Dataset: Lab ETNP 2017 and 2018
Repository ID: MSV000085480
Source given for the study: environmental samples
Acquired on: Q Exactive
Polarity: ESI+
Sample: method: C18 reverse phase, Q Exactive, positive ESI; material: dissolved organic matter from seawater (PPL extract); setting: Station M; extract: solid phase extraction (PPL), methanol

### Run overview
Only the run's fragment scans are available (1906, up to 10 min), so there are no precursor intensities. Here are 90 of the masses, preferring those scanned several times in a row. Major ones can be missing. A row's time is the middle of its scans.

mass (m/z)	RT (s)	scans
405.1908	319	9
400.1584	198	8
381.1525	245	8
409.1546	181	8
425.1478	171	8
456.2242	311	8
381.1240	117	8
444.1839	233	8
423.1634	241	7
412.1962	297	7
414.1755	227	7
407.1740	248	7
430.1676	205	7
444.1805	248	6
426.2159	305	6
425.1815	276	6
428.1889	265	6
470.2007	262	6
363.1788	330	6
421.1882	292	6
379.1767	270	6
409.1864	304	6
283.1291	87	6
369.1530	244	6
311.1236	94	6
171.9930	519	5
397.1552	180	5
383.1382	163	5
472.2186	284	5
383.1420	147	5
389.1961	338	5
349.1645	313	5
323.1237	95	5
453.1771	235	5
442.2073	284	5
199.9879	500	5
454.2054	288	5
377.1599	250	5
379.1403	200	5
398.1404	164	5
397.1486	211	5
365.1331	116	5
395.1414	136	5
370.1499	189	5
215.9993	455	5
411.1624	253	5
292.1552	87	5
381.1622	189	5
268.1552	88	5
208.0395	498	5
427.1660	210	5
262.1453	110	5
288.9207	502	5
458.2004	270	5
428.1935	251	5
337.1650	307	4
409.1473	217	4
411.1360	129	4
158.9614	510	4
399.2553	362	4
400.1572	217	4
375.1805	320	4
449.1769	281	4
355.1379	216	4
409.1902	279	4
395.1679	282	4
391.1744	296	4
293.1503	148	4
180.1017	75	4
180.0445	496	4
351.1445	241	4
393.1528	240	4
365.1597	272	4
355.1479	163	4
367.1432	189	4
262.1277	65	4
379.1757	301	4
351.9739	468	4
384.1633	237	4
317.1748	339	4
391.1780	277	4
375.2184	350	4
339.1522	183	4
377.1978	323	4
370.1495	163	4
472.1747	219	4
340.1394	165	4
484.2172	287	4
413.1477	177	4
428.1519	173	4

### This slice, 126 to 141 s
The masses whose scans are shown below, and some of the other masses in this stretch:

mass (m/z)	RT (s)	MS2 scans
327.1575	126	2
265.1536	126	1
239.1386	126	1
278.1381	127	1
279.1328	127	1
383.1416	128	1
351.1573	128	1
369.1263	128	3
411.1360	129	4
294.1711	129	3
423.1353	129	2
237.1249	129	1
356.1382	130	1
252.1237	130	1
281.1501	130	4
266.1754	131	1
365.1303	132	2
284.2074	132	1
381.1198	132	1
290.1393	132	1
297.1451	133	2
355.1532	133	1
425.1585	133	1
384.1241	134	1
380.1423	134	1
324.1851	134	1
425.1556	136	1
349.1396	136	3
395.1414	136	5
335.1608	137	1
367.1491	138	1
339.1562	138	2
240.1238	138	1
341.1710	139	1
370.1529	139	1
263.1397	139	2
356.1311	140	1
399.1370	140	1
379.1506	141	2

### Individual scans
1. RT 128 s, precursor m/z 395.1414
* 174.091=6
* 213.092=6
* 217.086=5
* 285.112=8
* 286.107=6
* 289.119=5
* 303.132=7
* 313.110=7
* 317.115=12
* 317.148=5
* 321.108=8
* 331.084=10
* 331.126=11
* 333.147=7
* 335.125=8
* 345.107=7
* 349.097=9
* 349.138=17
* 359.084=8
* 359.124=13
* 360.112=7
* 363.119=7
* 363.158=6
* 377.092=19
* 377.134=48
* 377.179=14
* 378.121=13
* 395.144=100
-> Reads as metal adduct ion. Estimated probability 0.67.

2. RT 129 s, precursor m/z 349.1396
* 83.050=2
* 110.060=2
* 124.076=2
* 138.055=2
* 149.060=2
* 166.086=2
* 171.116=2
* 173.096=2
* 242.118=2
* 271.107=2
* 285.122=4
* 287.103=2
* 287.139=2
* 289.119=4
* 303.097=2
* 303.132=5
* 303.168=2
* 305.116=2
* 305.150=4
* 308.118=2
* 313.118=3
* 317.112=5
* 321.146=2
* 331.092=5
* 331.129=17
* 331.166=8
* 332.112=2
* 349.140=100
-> Neutral losses: H2O to 331.129, 2 H2O to 313.118, CO2 to 305.150, C2H4O2 to 289.119. Ion formula probably C17H21N2O6+. This scan alone may not settle the call. Estimated probability 0.86.

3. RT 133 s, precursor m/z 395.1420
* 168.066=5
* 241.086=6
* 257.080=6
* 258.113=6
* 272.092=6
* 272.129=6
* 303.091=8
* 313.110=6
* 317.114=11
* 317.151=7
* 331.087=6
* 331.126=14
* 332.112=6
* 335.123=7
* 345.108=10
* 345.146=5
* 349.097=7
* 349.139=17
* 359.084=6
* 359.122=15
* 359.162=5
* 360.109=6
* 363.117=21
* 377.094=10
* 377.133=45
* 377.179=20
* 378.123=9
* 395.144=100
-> Neutral losses: CH4O to 363.117, 2 H2O to 359.122, CH2O2 + H2O to 331.126. Fragments with one fitting formula: 168.066 C8H10NO3+. Formula: undetermined. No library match.

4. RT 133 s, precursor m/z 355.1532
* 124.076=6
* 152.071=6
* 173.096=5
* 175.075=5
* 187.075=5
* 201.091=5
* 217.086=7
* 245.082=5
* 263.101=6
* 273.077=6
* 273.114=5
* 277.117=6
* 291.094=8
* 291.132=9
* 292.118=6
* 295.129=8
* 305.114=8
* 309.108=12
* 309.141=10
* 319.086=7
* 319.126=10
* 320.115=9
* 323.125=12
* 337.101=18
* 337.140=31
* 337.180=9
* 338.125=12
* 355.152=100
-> Neutral losses: H2O + NH3 to 320.115. Formula: undetermined. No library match.

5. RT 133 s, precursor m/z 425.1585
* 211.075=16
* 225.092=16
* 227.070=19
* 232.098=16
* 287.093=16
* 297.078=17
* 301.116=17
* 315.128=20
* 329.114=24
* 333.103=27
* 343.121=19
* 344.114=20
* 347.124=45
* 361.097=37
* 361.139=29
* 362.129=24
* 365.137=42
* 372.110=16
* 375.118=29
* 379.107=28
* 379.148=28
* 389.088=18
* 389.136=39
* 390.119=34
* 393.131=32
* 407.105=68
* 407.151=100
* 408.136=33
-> Neutral losses: C2H4O2 to 365.137. Formula: undetermined. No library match.

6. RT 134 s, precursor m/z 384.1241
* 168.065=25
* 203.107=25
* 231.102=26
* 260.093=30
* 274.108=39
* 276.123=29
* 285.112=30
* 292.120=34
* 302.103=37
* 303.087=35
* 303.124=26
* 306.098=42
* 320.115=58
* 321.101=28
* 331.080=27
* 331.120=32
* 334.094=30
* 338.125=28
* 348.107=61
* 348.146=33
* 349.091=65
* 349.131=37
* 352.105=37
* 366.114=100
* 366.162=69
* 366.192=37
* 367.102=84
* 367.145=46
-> Neutral losses: H2O to 366.114, HCl to 348.146. Formula: undetermined. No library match.

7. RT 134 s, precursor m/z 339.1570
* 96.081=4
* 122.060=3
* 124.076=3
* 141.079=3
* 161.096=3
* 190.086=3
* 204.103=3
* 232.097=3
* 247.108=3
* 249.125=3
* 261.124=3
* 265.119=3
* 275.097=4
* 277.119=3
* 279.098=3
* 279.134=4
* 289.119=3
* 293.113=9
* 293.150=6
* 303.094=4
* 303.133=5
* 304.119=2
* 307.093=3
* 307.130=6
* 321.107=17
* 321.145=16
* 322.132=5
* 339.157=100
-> Neutral losses: NH3 to 322.132, CH4O to 307.130, H2O + NH3 to 304.119. Peaks explained: 321.145 C16H21N2O5+, 293.150 C15H21N2O4+, 293.113 C14H17N2O5+. Ion formula C16H23N2O6+; adduct and structure open. Estimated probability 0.94.
Candidates for C16H22N2O6 [M+H]+, with the chance of each:
- Pyriferine b, C=C1CCC(OC)C(=O)C1=C(O)C1(C)NC(=O)CCC(N)C(=O)O1: 0.13
- something else: 0.87

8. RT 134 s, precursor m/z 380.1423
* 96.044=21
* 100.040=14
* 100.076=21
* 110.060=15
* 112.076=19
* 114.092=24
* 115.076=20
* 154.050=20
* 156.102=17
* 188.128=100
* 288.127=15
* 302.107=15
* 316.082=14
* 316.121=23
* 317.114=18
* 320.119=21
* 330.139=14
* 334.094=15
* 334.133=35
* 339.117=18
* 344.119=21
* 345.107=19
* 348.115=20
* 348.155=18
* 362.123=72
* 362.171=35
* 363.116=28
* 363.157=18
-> Neutral losses: NH3 to 363.116, CH4O to 348.115. Fragments with one fitting formula: 154.050 C7H8NO3+, 115.076 C6H11O2+, 114.092 C6H12NO+, 100.076 C5H10NO+, 96.044 C5H6NO+. Formula: undetermined. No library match.

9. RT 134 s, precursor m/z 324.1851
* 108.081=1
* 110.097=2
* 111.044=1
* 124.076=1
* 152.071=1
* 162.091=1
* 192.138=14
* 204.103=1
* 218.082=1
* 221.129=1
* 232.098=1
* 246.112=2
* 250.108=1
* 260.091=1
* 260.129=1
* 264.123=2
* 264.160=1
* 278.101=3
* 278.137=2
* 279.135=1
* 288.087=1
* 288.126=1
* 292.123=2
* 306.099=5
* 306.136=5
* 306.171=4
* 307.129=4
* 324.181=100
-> Fragments with one fitting formula: 124.076 C7H10NO+, 111.044 C6H7O2+, 110.097 C7H12N+, 108.081 C7H10N+. Formula: undetermined. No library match.

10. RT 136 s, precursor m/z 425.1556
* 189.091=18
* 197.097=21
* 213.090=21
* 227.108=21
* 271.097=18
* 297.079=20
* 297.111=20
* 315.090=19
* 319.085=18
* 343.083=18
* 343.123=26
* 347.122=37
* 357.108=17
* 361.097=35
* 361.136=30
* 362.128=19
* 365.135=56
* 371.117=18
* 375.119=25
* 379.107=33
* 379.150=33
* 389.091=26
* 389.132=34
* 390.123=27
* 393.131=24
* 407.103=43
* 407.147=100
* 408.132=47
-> Neutral losses: CH4O to 393.131, CH2O2 to 379.150, C2H4O2 to 365.135. Formula: undetermined. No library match.

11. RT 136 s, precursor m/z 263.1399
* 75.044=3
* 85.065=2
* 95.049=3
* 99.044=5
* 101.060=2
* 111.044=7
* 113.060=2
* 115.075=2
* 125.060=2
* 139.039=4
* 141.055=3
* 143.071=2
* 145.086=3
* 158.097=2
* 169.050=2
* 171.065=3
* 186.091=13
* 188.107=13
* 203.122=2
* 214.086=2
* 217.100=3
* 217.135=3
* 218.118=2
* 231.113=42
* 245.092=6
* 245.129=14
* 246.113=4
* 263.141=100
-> Neutral losses: H2O to 245.129, CH4O to 231.113, C2H5NO2 to 188.107. Ion formula C14H19N2O3+; adduct and structure open. This scan alone may not settle the call. Estimated probability 0.94.

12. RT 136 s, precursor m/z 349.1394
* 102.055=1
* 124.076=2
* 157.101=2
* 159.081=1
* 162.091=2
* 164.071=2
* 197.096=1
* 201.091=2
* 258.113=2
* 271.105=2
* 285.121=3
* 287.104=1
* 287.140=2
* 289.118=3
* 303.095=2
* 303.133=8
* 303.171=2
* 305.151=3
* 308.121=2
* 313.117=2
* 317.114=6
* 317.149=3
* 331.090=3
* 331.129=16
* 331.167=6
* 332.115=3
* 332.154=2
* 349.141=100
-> Neutral losses: H2O to 331.129, CH4O to 317.114, CH2O2 to 303.133, C2H4O2 to 289.118. Ion formula probably C17H21N2O6+. This scan alone may not settle the call. Estimated probability 0.86.

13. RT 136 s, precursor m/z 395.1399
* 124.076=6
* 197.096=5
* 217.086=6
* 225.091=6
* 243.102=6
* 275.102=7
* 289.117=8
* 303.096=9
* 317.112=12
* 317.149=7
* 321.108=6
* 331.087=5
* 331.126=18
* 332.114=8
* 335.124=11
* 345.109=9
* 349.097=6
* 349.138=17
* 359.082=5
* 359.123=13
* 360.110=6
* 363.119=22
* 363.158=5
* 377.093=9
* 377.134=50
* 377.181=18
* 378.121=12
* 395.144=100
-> Neutral losses: C2H6O to 349.097. Fragments with one fitting formula: 124.076 C7H10NO+. Formula: undetermined. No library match.

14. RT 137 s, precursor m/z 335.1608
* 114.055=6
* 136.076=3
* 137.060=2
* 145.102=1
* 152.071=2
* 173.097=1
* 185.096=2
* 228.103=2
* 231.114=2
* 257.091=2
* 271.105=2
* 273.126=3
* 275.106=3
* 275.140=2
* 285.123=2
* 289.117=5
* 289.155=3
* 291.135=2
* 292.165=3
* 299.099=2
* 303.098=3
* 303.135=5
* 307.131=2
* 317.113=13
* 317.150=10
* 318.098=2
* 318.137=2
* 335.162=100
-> Neutral losses: H2O to 317.150, CH4O to 303.135, CH2O2 to 289.155, C2H4O2 to 275.140. Ion formula probably C17H23N2O5+. This spectrum alone may not be enough to confirm it. Estimated probability 0.57.

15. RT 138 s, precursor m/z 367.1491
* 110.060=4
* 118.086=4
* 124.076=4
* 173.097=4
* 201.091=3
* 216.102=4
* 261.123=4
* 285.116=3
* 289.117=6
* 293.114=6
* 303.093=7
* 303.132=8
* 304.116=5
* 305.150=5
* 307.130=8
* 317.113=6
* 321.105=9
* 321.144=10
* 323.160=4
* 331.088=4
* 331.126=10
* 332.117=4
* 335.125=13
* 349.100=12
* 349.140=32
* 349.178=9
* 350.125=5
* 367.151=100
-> Neutral losses: H2O to 349.140, CO2 to 323.160, CH2O2 to 321.144, CH2O2 + H2O to 303.132. Ion formula C17H23N2O7+; adduct and structure open. This scan alone may not settle the call. Estimated probability 0.94.

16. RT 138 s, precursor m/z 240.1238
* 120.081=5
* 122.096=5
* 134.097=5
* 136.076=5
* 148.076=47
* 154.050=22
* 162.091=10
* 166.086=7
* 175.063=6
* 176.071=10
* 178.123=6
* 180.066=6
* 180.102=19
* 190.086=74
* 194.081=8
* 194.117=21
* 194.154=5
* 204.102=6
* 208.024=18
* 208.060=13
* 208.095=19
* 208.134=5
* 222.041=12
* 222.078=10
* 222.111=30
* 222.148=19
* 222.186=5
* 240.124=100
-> Neutral losses: C2H4O2 to 180.102. Assigned ions: 190.086 C11H12NO2+, 154.050 C7H8NO3+, 148.076 C9H10NO+. C12H18NO4+; most likely C12H17NO4 as [M+H]+. No structure assigned. Estimated probability 0.83.

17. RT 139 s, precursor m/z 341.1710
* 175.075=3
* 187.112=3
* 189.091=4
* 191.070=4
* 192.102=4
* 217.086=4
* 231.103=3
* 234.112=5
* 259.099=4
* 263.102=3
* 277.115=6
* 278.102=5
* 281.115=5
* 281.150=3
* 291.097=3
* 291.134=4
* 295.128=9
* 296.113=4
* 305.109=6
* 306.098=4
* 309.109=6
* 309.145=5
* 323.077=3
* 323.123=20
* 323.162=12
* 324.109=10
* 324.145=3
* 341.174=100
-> Neutral losses: NH3 to 324.145, H2O to 323.162, CH4O to 309.145, C2H7N to 296.113. Formula: undetermined. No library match.

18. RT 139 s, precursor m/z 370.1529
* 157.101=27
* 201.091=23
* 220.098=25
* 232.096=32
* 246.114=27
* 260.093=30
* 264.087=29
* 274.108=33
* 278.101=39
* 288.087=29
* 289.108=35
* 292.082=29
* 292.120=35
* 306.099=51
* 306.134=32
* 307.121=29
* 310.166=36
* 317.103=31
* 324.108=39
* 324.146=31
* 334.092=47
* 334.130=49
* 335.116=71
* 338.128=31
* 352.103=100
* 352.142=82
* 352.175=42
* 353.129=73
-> Neutral losses: H2O to 352.142, CH4O to 338.128, H2O + NH3 to 335.116, CH2O2 to 324.146. Fragments with one fitting formula: 157.101 C12H13+. Formula: undetermined. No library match.

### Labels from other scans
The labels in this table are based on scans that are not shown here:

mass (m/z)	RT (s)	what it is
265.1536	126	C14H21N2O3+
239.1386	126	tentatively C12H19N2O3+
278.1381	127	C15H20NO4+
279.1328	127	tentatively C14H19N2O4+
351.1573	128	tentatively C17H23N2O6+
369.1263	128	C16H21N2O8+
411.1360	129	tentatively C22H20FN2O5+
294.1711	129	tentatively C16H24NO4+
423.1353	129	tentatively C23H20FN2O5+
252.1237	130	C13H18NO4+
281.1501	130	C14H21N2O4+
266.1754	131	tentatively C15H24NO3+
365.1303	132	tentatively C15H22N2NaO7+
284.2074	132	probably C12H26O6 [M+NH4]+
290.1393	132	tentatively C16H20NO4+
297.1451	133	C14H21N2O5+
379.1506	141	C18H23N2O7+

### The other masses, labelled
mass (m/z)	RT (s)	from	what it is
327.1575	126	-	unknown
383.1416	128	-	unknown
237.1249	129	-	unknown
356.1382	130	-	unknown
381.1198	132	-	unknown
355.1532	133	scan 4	unknown
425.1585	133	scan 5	unknown
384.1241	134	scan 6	unknown
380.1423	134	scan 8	unknown
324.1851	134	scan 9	unknown
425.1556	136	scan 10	unknown
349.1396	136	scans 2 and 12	tentatively C17H21N2O6+
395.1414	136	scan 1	probably a metal adduct ion
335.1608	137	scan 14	tentatively C17H23N2O5+
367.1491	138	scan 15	probably C17H23N2O7+
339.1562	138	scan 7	C16H23N2O6+
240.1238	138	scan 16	probably C12H17NO4 [M+H]+
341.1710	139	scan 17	unknown
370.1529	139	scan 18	unknown
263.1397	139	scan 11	probably C14H19N2O3+
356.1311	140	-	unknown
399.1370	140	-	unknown